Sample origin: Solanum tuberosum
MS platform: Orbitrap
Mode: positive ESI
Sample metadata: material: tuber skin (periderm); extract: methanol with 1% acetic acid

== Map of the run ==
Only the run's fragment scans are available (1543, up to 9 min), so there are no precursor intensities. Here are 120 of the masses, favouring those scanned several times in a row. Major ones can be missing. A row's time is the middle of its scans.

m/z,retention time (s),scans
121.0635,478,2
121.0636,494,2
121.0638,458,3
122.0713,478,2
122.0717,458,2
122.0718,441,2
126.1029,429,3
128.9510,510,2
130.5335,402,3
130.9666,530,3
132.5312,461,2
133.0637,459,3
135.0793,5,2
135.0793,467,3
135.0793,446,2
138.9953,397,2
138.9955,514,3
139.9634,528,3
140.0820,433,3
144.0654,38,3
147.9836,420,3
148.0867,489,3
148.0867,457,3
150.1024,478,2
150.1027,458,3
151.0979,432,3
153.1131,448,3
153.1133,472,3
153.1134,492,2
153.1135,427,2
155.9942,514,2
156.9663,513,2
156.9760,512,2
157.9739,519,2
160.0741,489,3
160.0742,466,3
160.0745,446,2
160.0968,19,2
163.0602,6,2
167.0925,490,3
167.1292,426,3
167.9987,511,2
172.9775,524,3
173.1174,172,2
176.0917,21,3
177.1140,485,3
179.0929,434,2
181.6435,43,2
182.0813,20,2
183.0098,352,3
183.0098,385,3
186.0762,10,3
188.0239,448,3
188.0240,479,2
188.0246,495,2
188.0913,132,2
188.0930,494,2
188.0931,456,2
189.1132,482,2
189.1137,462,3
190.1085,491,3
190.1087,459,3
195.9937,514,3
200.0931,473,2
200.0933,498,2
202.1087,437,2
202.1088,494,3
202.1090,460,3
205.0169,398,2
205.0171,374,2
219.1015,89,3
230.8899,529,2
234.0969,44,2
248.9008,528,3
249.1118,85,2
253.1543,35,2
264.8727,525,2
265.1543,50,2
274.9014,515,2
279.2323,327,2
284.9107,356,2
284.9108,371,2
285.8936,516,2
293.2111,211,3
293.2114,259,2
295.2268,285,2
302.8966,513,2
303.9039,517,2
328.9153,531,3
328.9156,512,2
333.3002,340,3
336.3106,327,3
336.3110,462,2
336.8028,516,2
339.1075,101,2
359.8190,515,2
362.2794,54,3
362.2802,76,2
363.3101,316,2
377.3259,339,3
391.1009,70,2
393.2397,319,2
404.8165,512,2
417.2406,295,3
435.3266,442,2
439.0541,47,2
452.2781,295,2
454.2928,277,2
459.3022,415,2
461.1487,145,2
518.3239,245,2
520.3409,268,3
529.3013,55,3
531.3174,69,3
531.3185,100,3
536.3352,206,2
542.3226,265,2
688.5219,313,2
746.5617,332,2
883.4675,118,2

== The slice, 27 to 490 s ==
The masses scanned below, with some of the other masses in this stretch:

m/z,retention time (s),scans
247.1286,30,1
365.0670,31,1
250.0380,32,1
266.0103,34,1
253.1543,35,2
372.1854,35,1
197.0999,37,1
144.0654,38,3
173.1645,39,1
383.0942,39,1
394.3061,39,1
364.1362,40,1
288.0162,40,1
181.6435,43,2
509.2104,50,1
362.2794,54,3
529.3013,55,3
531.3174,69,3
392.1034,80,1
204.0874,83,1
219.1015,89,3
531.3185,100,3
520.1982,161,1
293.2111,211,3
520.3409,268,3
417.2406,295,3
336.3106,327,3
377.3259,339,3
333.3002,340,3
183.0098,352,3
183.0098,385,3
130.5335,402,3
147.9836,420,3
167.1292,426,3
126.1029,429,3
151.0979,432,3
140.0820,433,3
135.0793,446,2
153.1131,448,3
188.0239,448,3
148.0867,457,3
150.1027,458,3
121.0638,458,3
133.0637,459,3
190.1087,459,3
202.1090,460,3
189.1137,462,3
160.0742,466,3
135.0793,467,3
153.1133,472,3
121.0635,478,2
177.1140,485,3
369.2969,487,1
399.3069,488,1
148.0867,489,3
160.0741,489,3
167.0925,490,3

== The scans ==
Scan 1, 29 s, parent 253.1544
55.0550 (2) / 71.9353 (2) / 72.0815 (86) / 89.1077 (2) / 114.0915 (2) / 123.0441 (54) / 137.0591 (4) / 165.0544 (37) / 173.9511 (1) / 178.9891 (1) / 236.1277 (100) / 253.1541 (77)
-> [M+H]+ of C13H20N2O3, probably N-(4-aminobutyl)-3-(3,4-dihydroxyphenyl)propanimidic acid, NCCCCNC(=O)CCc1ccc(O)c(O)c1. (p = 0.77). Likely class: Phenols.
Peaks: 253.1541: precursor; 236.1277: C13H18NO3+ (NH3 lost); 165.0544: C9H9O3+ (C4H12N2 lost); 137.0591: C8H9O2+ (C5H12N2O lost); 123.0441: C7H7O2+ (C6H14N2O lost); 72.0815: C4H10N+ (C9H11NO3 lost)
Structure candidates for C13H20N2O3 [M+H]+, most likely first: N-(4-aminobutyl)-3-(3,4-dihydroxyphenyl)propanimidic acid, NCCCCNC(=O)CCc1ccc(O)c(O)c1 0.77; not listed 0.23

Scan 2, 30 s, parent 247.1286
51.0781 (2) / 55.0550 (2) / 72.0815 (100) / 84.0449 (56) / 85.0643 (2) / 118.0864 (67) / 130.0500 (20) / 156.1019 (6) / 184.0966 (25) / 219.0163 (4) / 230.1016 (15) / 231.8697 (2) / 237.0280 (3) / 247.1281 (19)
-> [M+H]+ of C10H18N2O5, probably gamma-glutamylvaline, CC(C)C(NC(=O)CCC(N)C(=O)O)C(=O)O. (p = 0.71). Likely class: Carboxylic acids and derivatives.
Peaks: 247.1281: precursor; 230.1016: C10H16NO5+ (NH3 lost); 184.0966: C9H14NO3+ (CH5NO2 lost); 156.1019: C8H14NO2+ (C2H5NO3 lost); 130.0500: C5H8NO3+ (C5H11NO2 lost); 118.0864: C5H12NO2+ (C5H7NO3 lost); 84.0449: C4H6NO+ (C6H13NO4 lost); 72.0815: C4H10N+ valine immonium
Structure candidates for C10H18N2O5 [M+H]+, most likely first: gamma-glutamylvaline, CC(C)C(NC(=O)CCC(N)C(=O)O)C(=O)O 0.71; 2-amino-5-[[(1S)-1-carboxybutyl]amino]-5-oxopentanoic acid, CCCC(NC(=O)CCC(N)C(=O)O)C(=O)O 0.04; not listed 0.25

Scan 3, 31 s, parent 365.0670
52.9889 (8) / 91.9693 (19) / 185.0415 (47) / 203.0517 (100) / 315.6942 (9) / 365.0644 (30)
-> Formula candidates: C15H18NaO7S+, score 0.21. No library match.

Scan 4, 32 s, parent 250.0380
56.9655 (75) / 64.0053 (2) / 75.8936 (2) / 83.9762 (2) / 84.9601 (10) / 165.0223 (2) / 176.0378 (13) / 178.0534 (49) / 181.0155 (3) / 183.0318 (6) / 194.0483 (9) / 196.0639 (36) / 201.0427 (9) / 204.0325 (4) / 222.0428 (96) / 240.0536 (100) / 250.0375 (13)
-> Probably not a sample metabolite as such: calcium adduct ion, CaC10H12NO4+. (p = 0.94)

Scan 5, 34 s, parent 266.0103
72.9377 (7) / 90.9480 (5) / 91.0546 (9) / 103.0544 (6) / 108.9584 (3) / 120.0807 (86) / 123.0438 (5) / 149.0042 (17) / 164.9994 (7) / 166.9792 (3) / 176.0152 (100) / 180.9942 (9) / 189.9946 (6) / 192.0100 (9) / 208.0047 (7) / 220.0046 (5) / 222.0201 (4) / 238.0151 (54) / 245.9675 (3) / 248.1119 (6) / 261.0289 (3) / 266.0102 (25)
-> Probably not a sample metabolite as such: iron adduct ion, FeC10H12NO4+. (p = 0.74)

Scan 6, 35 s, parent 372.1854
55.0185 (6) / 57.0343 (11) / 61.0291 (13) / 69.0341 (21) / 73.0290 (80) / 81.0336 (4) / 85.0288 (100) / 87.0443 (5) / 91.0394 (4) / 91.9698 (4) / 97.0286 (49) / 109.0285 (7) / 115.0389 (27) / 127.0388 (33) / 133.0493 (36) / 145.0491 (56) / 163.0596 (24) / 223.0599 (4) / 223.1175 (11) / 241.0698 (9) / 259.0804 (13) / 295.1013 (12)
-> [M+NH4]+ of C14H26O10; a weak lead is CCCOC1OC(COC2OCC(O)C(O)C2O)C(O)C(O)C1O or something close to it. (p = 0.50). Likely class: Organooxygen compounds.
Peaks: 295.1013: C11H19O9+; 259.0804: C11H15O7+; 241.0698: C11H13O6+; 223.1175: C9H19O6+ (C5H11NO4 lost); 163.0596: C6H11O5+; 145.0491: C6H9O4+; 133.0493: C5H9O4+; 127.0388: C6H7O3+; 115.0389: C5H7O3+; 109.0285: C6H5O2+; 97.0286: C5H5O2+; 87.0443: C4H7O2+; 85.0288: C4H5O2+; 73.0290: C3H5O2+; 69.0341: C4H5O+; 61.0291: C2H5O2+; 57.0343: C3H5O+; 55.0185: C3H3O+
Structure candidates for C14H26O10 [M+NH4]+, most likely first: CCCOC1OC(COC2OCC(O)C(O)C2O)C(O)C(O)C1O 0.25; CC(C)OC1OC(COC2OCC(O)C(O)C2O)C(O)C(O)C1O 0.04; not listed 0.71

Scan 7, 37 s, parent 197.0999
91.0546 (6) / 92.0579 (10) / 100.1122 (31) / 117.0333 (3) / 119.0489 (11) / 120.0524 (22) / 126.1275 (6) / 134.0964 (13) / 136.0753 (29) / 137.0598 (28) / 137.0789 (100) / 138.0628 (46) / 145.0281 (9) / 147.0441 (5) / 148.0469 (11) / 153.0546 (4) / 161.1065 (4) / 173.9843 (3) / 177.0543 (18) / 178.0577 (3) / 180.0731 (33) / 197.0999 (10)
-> The ion is C10H14NO3+. The selected precursor is its M+1 isotope peak.

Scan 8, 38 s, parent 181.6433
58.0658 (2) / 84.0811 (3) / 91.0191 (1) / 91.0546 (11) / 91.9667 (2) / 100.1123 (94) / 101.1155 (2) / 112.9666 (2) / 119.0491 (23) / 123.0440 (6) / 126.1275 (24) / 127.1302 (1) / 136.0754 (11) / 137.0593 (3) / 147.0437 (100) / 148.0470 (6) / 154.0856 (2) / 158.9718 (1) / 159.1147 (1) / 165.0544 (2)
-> No formula scored well. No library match.

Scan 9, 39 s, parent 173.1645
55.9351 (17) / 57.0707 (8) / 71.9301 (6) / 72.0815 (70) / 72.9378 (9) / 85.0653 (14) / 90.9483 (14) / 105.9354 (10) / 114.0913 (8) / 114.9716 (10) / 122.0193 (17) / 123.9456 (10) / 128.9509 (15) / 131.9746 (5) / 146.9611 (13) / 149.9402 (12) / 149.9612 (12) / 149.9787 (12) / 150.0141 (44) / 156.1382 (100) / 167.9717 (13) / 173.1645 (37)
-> C9H21N2O+; most likely C9H20N2O as [M+H]+. No structure assigned.

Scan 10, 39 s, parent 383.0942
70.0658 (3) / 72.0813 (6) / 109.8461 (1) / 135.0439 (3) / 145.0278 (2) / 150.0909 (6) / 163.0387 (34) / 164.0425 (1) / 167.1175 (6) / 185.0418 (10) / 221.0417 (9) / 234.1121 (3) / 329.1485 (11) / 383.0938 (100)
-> [M+Na]+ of C15H20O10; probably COc1cc(C(=O)OC2OC(CO)C(O)C(O)C2O)cc(O)c1OC or a near isomer. (p = 0.74).
Peaks: 383.0938: precursor; 221.0417: C9H10NaO5+ (C6H10O5 lost); 185.0418: C6H10NaO5+ (C9H10O5 lost); 163.0387: C9H7O3+; 145.0278: C9H5O2+; 135.0439: C8H7O2+

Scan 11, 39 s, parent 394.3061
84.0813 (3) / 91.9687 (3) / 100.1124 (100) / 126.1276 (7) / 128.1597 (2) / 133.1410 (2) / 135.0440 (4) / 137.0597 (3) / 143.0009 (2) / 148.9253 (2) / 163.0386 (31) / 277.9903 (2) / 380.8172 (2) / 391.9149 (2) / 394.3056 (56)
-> Low-mass fragments fit 126.1276 C8H16N+, 100.1124 C6H14N+. Formula candidates: C20H45NO4P+, score 0.12. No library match.

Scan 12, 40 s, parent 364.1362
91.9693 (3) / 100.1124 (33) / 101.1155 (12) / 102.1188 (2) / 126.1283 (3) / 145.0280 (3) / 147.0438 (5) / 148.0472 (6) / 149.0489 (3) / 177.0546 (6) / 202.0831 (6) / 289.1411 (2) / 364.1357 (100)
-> Losses from the precursor: C6H10O5 to 202.0831. Low-mass fragments fit 126.1283 C8H16N+, 100.1124 C6H14N+. No formula scored well. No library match.

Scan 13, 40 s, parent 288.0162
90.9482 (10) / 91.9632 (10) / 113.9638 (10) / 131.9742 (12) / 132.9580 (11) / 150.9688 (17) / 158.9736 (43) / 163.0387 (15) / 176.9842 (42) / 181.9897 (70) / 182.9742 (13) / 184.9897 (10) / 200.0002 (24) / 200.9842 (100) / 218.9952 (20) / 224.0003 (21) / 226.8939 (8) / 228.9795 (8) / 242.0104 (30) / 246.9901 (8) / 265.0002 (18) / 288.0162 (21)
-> Probably not a sample metabolite as such: iron adduct ion, FeC9H14NO6+. (p = 0.83)

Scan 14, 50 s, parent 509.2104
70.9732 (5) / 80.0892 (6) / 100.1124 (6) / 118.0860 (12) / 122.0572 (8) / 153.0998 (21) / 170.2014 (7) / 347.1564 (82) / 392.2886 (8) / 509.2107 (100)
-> Losses from the precursor: C6H10O5 to 347.1564. Low-mass fragments fit 118.0860 C5H12NO2+, 100.1124 C6H14N+. No formula scored well. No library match.

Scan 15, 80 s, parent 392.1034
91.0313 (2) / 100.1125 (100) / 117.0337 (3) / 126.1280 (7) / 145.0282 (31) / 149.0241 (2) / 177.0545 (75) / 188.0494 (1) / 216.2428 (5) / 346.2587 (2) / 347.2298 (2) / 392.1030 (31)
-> The ion is C17H20NaO9+. The selected precursor is its M+1 isotope peak. (p = 0.93)

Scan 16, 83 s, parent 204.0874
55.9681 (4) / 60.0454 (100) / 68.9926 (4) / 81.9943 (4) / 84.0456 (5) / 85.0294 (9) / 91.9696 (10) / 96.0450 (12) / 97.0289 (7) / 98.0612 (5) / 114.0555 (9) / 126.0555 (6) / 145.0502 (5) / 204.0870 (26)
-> The ion is C8H14NO5+. This scan alone may not settle the call. (p = 0.93).
Peaks: 204.0870: precursor; 145.0502: C6H9O4+ (C2H5NO lost); 126.0555: C6H8NO2+ (C2H6O3 lost); 114.0555: C5H8NO2+ (C3H6O3 lost); 98.0612: C5H8NO+ (C3H6O4 lost); 97.0289: C5H5O2+ (C3H9NO3 lost); 96.0450: C5H6NO+ (C3H8O4 lost); 85.0294: C4H5O2+ (C4H9NO3 lost); 84.0456: C4H6NO+ (C4H8O4 lost); 60.0454: C2H6NO+ (C6H8O4 lost)
Structure candidates for C8H15NO6 [M+H-H2O]+, most likely first: N-Acetyl-glucopyranosylamine, CC(=O)NC1OC(CO)C(O)C(O)C1O 0.10; not listed 0.90

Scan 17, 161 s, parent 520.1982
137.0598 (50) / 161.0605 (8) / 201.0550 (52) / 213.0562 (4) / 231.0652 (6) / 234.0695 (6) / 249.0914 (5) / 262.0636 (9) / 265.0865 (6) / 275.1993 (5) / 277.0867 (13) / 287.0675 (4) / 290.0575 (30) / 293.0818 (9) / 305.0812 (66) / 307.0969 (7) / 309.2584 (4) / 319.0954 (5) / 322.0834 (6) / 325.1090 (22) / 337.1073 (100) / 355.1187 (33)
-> Tentative composition C29H30NO8+. (p = 0.59).
Peaks: 355.1187: C20H19O6+ (C9H11NO2 lost); 337.1073: C20H17O5+ (C9H13NO3 lost); 325.1090: C19H17O5+ (C10H13NO3 lost); 319.0954: C20H15O4+; 307.0969: C19H15O4+; 305.0812: C19H13O4+; 293.0818: C18H13O4+; 290.0575: C18H10O4+•; 277.0867: C18H13O3+; 265.0865: C17H13O3+; 249.0914: C17H13O2+; 231.0652: C13H11O4+; 213.0562: C13H9O3+; 201.0550: C12H9O3+; 161.0605: C10H9O2+; 137.0598: C8H9O2+

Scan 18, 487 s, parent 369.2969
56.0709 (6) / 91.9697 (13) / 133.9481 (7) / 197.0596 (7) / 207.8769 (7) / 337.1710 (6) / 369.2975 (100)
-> The ion is C20H42NaO4+. Another ion of the same compound would help confirm this.

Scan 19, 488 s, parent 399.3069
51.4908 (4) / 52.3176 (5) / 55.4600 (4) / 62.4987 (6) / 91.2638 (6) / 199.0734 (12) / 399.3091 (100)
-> Tentative composition C21H44NaO5+. Another ion of the same compound would help confirm this.

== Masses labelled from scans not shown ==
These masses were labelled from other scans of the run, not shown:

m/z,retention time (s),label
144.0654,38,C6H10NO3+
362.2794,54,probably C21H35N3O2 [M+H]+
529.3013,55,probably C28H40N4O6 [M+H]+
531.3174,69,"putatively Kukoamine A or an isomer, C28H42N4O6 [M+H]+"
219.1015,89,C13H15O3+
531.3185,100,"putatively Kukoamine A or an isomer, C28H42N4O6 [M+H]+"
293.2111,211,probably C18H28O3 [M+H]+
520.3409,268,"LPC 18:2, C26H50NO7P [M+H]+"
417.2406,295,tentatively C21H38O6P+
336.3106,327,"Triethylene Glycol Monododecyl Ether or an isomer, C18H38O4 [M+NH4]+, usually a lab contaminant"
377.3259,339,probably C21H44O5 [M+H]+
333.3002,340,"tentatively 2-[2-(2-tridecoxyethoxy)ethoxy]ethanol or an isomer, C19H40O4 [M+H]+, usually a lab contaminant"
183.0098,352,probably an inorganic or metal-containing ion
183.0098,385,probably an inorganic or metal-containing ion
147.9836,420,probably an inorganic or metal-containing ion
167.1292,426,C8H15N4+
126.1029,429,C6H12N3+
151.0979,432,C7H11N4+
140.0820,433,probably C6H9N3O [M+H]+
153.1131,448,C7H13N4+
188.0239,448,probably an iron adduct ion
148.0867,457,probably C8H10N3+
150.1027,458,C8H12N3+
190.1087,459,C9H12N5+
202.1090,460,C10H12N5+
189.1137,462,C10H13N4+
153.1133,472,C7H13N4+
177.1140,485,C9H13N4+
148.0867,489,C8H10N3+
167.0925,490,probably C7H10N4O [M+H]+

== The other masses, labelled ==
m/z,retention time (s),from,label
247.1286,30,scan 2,"likely gamma-glutamylvaline, C10H18N2O5 [M+H]+"
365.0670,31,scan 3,not assigned
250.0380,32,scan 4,probably a calcium adduct ion
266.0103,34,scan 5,probably an iron adduct ion
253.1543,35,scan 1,"likely N-(4-aminobutyl)-3-(3,4-dihydroxyphenyl)propanimidic acid, C13H20N2O3 [M+H]+"
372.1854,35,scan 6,"tentatively CCCOC1OC(COC2OCC(O)C(O)C2O)C(O)C(O)C1O or an isomer, C14H26O10 [M+NH4]+"
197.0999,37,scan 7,perhaps an isotope peak of C10H14NO3+
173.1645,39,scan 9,probably C9H20N2O [M+H]+
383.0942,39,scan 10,"likely COc1cc(C(=O)OC2OC(CO)C(O)C(O)C2O)cc(O)c1OC or an isomer, C15H20O10 [M+Na]+"
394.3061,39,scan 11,not assigned
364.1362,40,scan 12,not assigned
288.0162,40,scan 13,probably an iron adduct ion
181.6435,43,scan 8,not assigned
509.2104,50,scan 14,not assigned
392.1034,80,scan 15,perhaps an isotope peak of C17H20NaO9+
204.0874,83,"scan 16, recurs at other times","probably C8H14NO5+ (perhaps background, or a peak's tail)"
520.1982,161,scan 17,tentatively C29H30NO8+
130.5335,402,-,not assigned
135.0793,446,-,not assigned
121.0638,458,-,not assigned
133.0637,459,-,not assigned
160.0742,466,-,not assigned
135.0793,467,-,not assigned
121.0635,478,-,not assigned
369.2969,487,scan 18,probably C20H42NaO4+
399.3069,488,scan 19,tentatively C21H44NaO5+
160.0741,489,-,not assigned